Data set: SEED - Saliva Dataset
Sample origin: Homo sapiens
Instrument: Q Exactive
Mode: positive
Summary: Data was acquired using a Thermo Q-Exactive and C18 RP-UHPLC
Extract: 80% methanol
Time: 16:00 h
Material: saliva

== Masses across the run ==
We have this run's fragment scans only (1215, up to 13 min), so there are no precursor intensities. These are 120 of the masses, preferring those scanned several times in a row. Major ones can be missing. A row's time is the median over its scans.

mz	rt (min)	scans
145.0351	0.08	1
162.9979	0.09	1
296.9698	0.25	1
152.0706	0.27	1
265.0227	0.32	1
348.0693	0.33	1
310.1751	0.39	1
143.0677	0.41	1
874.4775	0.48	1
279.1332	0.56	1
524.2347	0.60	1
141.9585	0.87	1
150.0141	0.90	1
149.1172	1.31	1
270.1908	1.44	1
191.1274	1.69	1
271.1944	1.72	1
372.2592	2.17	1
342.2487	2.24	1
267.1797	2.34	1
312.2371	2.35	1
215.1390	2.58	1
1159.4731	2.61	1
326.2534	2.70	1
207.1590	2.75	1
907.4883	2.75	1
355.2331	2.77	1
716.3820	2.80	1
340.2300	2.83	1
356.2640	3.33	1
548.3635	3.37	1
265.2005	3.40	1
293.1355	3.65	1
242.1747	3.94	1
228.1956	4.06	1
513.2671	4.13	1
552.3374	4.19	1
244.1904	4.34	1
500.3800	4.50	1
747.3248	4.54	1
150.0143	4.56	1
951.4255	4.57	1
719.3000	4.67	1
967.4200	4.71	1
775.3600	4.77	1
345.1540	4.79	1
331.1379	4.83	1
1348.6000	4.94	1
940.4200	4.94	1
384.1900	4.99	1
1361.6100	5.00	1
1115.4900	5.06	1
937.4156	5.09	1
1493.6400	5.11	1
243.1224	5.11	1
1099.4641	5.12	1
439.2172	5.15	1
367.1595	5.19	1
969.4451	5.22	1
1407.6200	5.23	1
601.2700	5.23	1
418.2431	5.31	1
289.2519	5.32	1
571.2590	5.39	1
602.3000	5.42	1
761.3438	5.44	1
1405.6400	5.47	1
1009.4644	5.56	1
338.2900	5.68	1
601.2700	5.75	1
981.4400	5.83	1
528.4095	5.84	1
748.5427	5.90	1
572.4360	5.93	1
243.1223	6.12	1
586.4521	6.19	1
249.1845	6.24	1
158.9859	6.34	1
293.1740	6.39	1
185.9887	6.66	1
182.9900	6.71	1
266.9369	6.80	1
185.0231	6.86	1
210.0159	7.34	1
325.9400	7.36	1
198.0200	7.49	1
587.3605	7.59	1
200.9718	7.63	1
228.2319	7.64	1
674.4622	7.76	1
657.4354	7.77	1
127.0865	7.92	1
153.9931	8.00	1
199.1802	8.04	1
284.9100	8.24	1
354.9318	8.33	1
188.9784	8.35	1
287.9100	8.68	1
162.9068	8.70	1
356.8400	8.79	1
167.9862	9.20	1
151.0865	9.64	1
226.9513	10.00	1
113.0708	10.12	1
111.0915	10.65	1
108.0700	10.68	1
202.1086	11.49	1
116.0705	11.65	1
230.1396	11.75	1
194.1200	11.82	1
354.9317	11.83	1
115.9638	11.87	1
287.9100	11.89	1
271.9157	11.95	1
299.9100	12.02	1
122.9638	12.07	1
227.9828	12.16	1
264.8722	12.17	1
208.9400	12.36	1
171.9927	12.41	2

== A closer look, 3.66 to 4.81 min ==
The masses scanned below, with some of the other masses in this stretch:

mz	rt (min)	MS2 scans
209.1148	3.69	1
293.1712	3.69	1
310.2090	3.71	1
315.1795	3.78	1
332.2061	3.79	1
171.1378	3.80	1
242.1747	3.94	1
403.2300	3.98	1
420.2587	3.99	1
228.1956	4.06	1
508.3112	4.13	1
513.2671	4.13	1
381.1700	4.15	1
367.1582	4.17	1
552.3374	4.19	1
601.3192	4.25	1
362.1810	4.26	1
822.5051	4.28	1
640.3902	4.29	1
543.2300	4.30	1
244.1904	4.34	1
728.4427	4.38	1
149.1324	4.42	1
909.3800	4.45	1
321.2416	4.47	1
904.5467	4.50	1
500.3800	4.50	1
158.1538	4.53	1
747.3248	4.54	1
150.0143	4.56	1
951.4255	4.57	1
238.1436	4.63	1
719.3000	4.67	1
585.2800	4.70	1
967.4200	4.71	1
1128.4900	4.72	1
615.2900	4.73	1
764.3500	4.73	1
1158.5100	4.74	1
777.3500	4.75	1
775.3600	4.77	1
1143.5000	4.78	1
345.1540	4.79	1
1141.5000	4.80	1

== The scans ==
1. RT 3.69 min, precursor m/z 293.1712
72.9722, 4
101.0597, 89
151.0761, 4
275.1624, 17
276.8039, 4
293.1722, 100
Tentative composition C15H26NaO4+. (p = 0.69).
Fragment ions:
- 293.1722 precursor
- 275.1624 C15H24NaO3+ (H2O lost)
- 151.0761 C9H11O2+
- 101.0597 C5H9O2+

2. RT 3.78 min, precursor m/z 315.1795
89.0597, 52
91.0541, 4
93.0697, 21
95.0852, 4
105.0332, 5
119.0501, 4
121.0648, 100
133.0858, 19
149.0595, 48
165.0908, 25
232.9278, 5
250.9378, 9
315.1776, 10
[M+H]+ of C16H26O6, probably 2-[2-[2-[2-(2-phenoxyethoxy)ethoxy]ethoxy]ethoxy]ethanol, OCCOCCOCCOCCOCCOc1ccccc1. (p = 0.72). Class: Phenol ethers.
Fragment ions:
- 315.1776 precursor
- 165.0908 C10H13O2+ (piece *CCOCCOc1ccccc1)
- 149.0595 C9H9O2+
- 133.0858 C6H13O3+ (piece *CCOCCOCCO)
- 121.0648 C8H9O+ (piece *CCOc1ccccc1)
- 105.0332 C7H5O+
- 95.0852 C7H11+
- 93.0697 C7H9+
- 91.0541 C7H7+
- 89.0597 C4H9O2+ (piece *CCOCCO)
Structure candidates for C16H26O6 [M+H]+, most likely first:
- 2-[2-[2-[2-(2-phenoxyethoxy)ethoxy]ethoxy]ethoxy]ethanol, OCCOCCOCCOCCOCCOc1ccccc1 0.72
- something else 0.28

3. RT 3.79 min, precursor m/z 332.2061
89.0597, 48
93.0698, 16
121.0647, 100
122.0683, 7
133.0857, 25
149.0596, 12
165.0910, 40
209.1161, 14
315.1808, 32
Comes out with scan 2, and the two masses fit one molecule, C16H26O6, as [M+H]+ there and [M+NH4]+ here. [M+NH4]+ of C16H26O6, probably 2-[2-[2-[2-(2-phenoxyethoxy)ethoxy]ethoxy]ethoxy]ethanol, OCCOCCOCCOCCOCCOc1ccccc1. (p = 0.76). Class: Phenol ethers.
Fragment ions:
- 315.1808 C16H27O6+ (NH3 lost)
- 165.0910 C10H13O2+ (piece *CCOCCOc1ccccc1)
- 149.0596 C9H9O2+
- 133.0857 C6H13O3+ (piece *CCOCCOCCO)
- 121.0647 C8H9O+ (piece *CCOc1ccccc1)
- 93.0698 C7H9+
- 89.0597 C4H9O2+ (piece *CCOCCO)
Structure candidates for C16H26O6 [M+NH4]+, most likely first:
- 2-[2-[2-[2-(2-phenoxyethoxy)ethoxy]ethoxy]ethoxy]ethanol, OCCOCCOCCOCCOCCOc1ccccc1 0.76
- something else 0.24

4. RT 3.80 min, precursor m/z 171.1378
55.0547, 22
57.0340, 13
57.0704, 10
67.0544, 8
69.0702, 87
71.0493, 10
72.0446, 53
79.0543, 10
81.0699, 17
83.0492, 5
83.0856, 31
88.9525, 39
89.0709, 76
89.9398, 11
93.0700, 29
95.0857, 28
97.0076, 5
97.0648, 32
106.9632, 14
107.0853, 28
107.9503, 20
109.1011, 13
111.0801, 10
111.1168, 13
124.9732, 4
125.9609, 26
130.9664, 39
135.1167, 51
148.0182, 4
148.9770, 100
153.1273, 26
Ion C10H19O2+, likely [M+H]+ of C10H18O2; structure open. (p = 0.91).
Fragment ions:
- 153.1273 C10H17O+ (H2O lost)
- 135.1167 C10H15+ (2 H2O lost)
- 111.1168 C8H15+ (C2H4O2 lost)
- 111.0801 C7H11O+ (C3H8O lost)
- 109.1011 C8H13+ (C2H6O2 lost)
- 107.0853 C8H11+
- 97.0648 C6H9O+ (C4H10O lost)
- 95.0857 C7H11+ (C3H8O2 lost)
- 93.0700 C7H9+
- 83.0856 C6H11+ (C4H8O2 lost)
- 83.0492 C5H7O+ (C5H12O lost)
- 81.0699 C6H9+ (C4H10O2 lost)
- 79.0543 C6H7+
- 71.0493 C4H7O+
- 69.0702 C5H9+
- 67.0544 C5H7+
- 57.0704 C4H9+
- 57.0340 C3H5O+
- 55.0547 C4H7+

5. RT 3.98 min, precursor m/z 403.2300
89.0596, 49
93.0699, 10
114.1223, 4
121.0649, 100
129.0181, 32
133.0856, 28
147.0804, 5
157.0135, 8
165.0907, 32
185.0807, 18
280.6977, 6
[M+H]+ of C20H34O8, probably OCCOCCOCCOCCOCCOCCOCCOc1ccccc1. (p = 0.71). Class: Phenol ethers.
Fragment ions:
- 185.0807 C9H13O4+
- 165.0907 C10H13O2+ (piece *CCOCCOc1ccccc1)
- 157.0135 C6H5O5+
- 147.0804 C10H11O+
- 133.0856 C6H13O3+ (piece *CCOCCOCCO)
- 129.0181 C5H5O4+
- 121.0649 C8H9O+ (piece *CCOc1ccccc1)
- 93.0699 C7H9+
- 89.0596 C4H9O2+ (piece *CCOCCO)
Structure candidates for C20H34O8 [M+H]+, most likely first:
- OCCOCCOCCOCCOCCOCCOCCOc1ccccc1 0.71
- something else 0.29

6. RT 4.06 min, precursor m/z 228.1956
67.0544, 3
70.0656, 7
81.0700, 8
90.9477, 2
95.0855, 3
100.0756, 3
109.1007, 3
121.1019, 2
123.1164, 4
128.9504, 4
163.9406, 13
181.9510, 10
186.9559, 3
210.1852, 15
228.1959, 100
Ion C13H26NO2+, likely [M+H]+ of C13H25NO2; structure open. (p = 0.75).
Fragment ions:
- 228.1959 precursor
- 210.1852 C13H24NO+ (H2O lost)
- 123.1164 C9H15+
- 121.1019 C9H13+
- 109.1007 C8H13+
- 100.0756 C5H10NO+
- 95.0855 C7H11+
- 81.0700 C6H9+
- 70.0656 C4H8N+
- 67.0544 C5H7+

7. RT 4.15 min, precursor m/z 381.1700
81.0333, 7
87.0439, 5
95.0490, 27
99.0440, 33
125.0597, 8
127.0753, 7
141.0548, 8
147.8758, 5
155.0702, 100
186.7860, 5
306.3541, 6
Tentative formulas, best first: C23H25O5+, score 0.64. Top candidate: [M+H]+ of C23H24O5. Assuming C23H25O5+: assigned product ions: 155.0702 C8H11O3+, 141.0548 C7H9O3+, 127.0753 C7H11O2+, 125.0597 C7H9O2+, 99.0440 C5H7O2+, 95.0490 C6H7O+, 87.0439 C4H7O2+, 81.0333 C5H5O+.

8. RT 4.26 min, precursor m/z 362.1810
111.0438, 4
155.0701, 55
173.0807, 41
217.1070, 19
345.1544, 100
[M+NH4]+ of C16H24O8; best candidate, uncertain: 1,4,11,14-tetraoxacycloicosane-5,10,15,20-tetrone, O=C1CCCCC(=O)OCCOC(=O)CCCCC(=O)OCCO1. (p = 0.54). Class: Carboxylic acids and derivatives.
Fragment ions:
- 345.1544 C16H25O8+ (NH3 lost)
- 217.1070 C10H17O5+
- 173.0807 C8H13O4+
- 155.0701 C8H11O3+
- 111.0438 C6H7O2+
Structure candidates for C16H24O8 [M+NH4]+, most likely first:
- 1,4,11,14-tetraoxacycloicosane-5,10,15,20-tetrone, O=C1CCCCC(=O)OCCOC(=O)CCCCC(=O)OCCO1 0.54
- 1,6,11,16-tetraoxacycloicosane-2,5,12,15-tetrone, O=C1CCC(=O)OCCCCOC(=O)CCC(=O)OCCCCO1 0.03
- something else 0.43

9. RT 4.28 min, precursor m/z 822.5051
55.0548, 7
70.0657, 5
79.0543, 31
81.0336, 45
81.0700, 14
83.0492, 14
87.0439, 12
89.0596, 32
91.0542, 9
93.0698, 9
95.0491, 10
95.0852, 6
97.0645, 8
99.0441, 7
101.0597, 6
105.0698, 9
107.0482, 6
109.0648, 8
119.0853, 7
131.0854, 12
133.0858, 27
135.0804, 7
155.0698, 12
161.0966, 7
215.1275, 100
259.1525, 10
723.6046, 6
Low-mass fragments fit 135.0804 C9H11O+, 131.0854 C10H11+, 119.0853 C9H11+, 109.0648 C7H9O+, 105.0698 C8H9+, 101.0597 C5H9O2+, 99.0441 C5H7O2+, 95.0852 C7H11+, 95.0491 C6H7O+, 93.0698 C7H9+, 91.0542 C7H7+, 89.0596 C4H9O2+, 87.0439 C4H7O2+, 83.0492 C5H7O+, 81.0700 C6H9+, 81.0336 C5H5O+, 79.0543 C6H7+, 70.0657 C4H8N+, 55.0548 C4H7+. Possible markers: 89.0596 (polyethylene glycol unit).

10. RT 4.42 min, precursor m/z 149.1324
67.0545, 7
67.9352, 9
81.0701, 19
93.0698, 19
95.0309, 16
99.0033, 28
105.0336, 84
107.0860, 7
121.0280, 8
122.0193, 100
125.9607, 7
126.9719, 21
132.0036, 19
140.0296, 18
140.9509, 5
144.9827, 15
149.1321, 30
Tentative composition C11H17+. Much of the strong signal is not assigned to this ion.

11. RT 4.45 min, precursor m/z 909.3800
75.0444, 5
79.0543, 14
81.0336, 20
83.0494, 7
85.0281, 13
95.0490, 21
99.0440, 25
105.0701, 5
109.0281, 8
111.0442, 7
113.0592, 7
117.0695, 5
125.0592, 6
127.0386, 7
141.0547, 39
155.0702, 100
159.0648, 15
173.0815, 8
Low-mass fragments fit 155.0702 C8H11O3+, 141.0547 C7H9O3+, 111.0442 C6H7O2+, 99.0440 C5H7O2+, 85.0281 C4H5O2+, 83.0494 C5H7O+, 81.0336 C5H5O+, 79.0543 C6H7+, 75.0444 C3H7O2+.

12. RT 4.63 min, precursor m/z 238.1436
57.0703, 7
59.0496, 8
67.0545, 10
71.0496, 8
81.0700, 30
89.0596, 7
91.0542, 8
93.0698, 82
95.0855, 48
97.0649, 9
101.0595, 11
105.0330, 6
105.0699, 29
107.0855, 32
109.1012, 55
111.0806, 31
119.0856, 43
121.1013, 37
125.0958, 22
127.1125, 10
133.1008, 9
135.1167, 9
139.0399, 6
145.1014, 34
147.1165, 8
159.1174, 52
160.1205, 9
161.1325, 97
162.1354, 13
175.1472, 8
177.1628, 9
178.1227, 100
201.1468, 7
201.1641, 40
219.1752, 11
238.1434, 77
Tentative composition C13H20NO3+. (p = 0.83).
Fragment ions:
- 238.1434 precursor
- 178.1227 C11H16NO+ (C2H4O2 lost)
- 161.1325 C12H17+ (CH3NO3 lost)
- 159.1174 C12H15+ (CH5NO3 lost)
- 147.1165 C11H15+ (C2H5NO3 lost)
- 145.1014 C11H13+ (C2H7NO3 lost)
- 135.1167 C10H15+
- 133.1008 C10H13+
- 127.1125 C8H15O+
- 125.0958 C8H13O+
- 121.1013 C9H13+
- 119.0856 C9H11+
- 111.0806 C7H11O+
- 109.1012 C8H13+
- 107.0855 C8H11+
- 105.0699 C8H9+
- 105.0330 C7H5O+
- 101.0595 C5H9O2+
- 97.0649 C6H9O+
- 95.0855 C7H11+
- 93.0698 C7H9+
- 91.0542 C7H7+
- 81.0700 C6H9+
- 71.0496 C4H7O+
- 67.0545 C5H7+
- 59.0496 C3H7O+
- 57.0703 C4H9+

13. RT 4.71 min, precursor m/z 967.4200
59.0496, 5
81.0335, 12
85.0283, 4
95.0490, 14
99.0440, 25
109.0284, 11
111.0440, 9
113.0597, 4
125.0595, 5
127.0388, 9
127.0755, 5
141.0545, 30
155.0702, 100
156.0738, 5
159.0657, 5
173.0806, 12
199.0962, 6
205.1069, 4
Low-mass fragments fit 155.0702 C8H11O3+, 141.0545 C7H9O3+, 127.0755 C7H11O2+, 111.0440 C6H7O2+, 109.0284 C6H5O2+, 99.0440 C5H7O2+, 81.0335 C5H5O+.

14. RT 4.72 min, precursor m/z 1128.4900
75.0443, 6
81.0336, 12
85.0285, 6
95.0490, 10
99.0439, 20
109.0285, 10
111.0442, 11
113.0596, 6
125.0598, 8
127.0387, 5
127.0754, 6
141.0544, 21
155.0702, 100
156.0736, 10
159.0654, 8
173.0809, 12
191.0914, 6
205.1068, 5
Tentative composition C54H79O25+. What was isolated is the M+1 isotope of that ion. (p = 0.75)

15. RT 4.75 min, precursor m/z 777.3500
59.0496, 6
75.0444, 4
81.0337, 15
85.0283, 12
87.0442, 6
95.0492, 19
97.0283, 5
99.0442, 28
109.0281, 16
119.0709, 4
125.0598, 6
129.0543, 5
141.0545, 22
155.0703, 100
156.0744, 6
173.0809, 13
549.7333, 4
Low-mass fragments fit 155.0703 C8H11O3+, 125.0598 C7H9O2+, 99.0442 C5H7O2+, 97.0283 C5H5O2+, 95.0492 C6H7O+, 87.0442 C4H7O2+, 85.0283 C4H5O2+, 81.0337 C5H5O+, 59.0496 C3H7O+.

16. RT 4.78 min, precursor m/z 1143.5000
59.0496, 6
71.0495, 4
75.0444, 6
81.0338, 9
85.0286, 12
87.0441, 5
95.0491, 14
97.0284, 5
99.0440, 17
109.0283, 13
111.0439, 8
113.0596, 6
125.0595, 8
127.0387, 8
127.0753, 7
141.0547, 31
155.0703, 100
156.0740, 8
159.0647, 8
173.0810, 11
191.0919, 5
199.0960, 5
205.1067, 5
Low-mass fragments fit 155.0703 C8H11O3+, 141.0547 C7H9O3+, 127.0753 C7H11O2+, 113.0596 C6H9O2+, 111.0439 C6H7O2+, 109.0283 C6H5O2+, 99.0440 C5H7O2+, 95.0491 C6H7O+, 85.0286 C4H5O2+, 81.0338 C5H5O+, 75.0444 C3H7O2+, 59.0496 C3H7O+.

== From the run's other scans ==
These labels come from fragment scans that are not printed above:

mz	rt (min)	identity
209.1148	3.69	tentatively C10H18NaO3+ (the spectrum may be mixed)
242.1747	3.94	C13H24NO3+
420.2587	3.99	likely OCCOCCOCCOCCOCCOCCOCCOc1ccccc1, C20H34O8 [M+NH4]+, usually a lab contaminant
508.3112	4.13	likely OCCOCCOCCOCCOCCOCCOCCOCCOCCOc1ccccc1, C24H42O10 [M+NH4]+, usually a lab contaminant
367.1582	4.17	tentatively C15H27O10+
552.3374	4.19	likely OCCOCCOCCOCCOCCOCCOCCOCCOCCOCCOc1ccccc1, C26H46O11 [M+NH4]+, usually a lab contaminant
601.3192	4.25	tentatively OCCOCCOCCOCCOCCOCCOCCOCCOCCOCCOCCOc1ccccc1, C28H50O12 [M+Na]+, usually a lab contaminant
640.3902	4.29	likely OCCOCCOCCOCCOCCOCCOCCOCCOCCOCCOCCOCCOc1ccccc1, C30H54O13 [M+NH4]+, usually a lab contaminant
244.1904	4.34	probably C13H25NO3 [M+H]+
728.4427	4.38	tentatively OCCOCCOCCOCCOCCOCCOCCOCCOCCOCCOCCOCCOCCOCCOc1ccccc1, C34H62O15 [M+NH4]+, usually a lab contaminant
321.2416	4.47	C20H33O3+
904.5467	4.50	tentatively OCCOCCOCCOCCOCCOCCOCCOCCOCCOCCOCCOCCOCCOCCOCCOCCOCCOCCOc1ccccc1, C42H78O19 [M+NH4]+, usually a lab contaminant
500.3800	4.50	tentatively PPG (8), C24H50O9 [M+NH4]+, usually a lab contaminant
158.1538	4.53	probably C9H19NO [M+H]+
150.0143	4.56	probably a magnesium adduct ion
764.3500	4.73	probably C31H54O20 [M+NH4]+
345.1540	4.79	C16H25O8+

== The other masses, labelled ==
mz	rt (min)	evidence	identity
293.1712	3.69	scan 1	tentatively C15H26NaO4+
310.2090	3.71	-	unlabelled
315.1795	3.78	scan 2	likely 2-[2-[2-[2-(2-phenoxyethoxy)ethoxy]ethoxy]ethoxy]ethanol, C16H26O6 [M+H]+, usually a lab contaminant
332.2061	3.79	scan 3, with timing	probably [M+NH4]+ of the molecule that gives 315.1795 (C16H26O6), usually a lab contaminant
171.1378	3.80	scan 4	probably C10H18O2 [M+H]+
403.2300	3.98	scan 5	likely OCCOCCOCCOCCOCCOCCOCCOc1ccccc1, C20H34O8 [M+H]+, usually a lab contaminant
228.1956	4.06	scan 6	probably C13H25NO2 [M+H]+
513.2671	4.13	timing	probably [M+Na]+ of the molecule that gives 508.3112 (likely OCCOCCOCCOCCOCCOCCOCCOCCOCCOc1ccccc1), usually a lab contaminant
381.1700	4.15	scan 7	unlabelled
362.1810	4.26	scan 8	tentatively 1,4,11,14-tetraoxacycloicosane-5,10,15,20-tetrone, C16H24O8 [M+NH4]+, usually a lab contaminant
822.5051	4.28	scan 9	unlabelled
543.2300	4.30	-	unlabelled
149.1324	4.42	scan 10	tentatively C11H17+ (the spectrum may be mixed)
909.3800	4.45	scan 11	unlabelled
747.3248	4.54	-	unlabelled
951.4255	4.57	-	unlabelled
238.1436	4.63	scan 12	tentatively C13H20NO3+
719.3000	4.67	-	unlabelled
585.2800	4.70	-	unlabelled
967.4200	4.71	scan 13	unlabelled
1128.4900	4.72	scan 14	perhaps an isotope peak of C54H79O25+
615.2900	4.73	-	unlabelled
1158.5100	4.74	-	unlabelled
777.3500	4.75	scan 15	unlabelled
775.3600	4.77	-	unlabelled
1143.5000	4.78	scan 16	unlabelled
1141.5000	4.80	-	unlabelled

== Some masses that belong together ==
- At 3.78 min, 2 masses probably come from one molecule, likely 2-[2-[2-[2-(2-phenoxyethoxy)ethoxy]ethoxy]ethoxy]ethanol (C16H26O6), usually a lab contaminant: 315.1795 [M+H]+ and 332.2061 [M+NH4]+.
- At 4.13 min, 2 masses probably come from one molecule, likely OCCOCCOCCOCCOCCOCCOCCOCCOCCOc1ccccc1 (C24H42O10), usually a lab contaminant: 508.3112 [M+NH4]+ and 513.2671 [M+Na]+.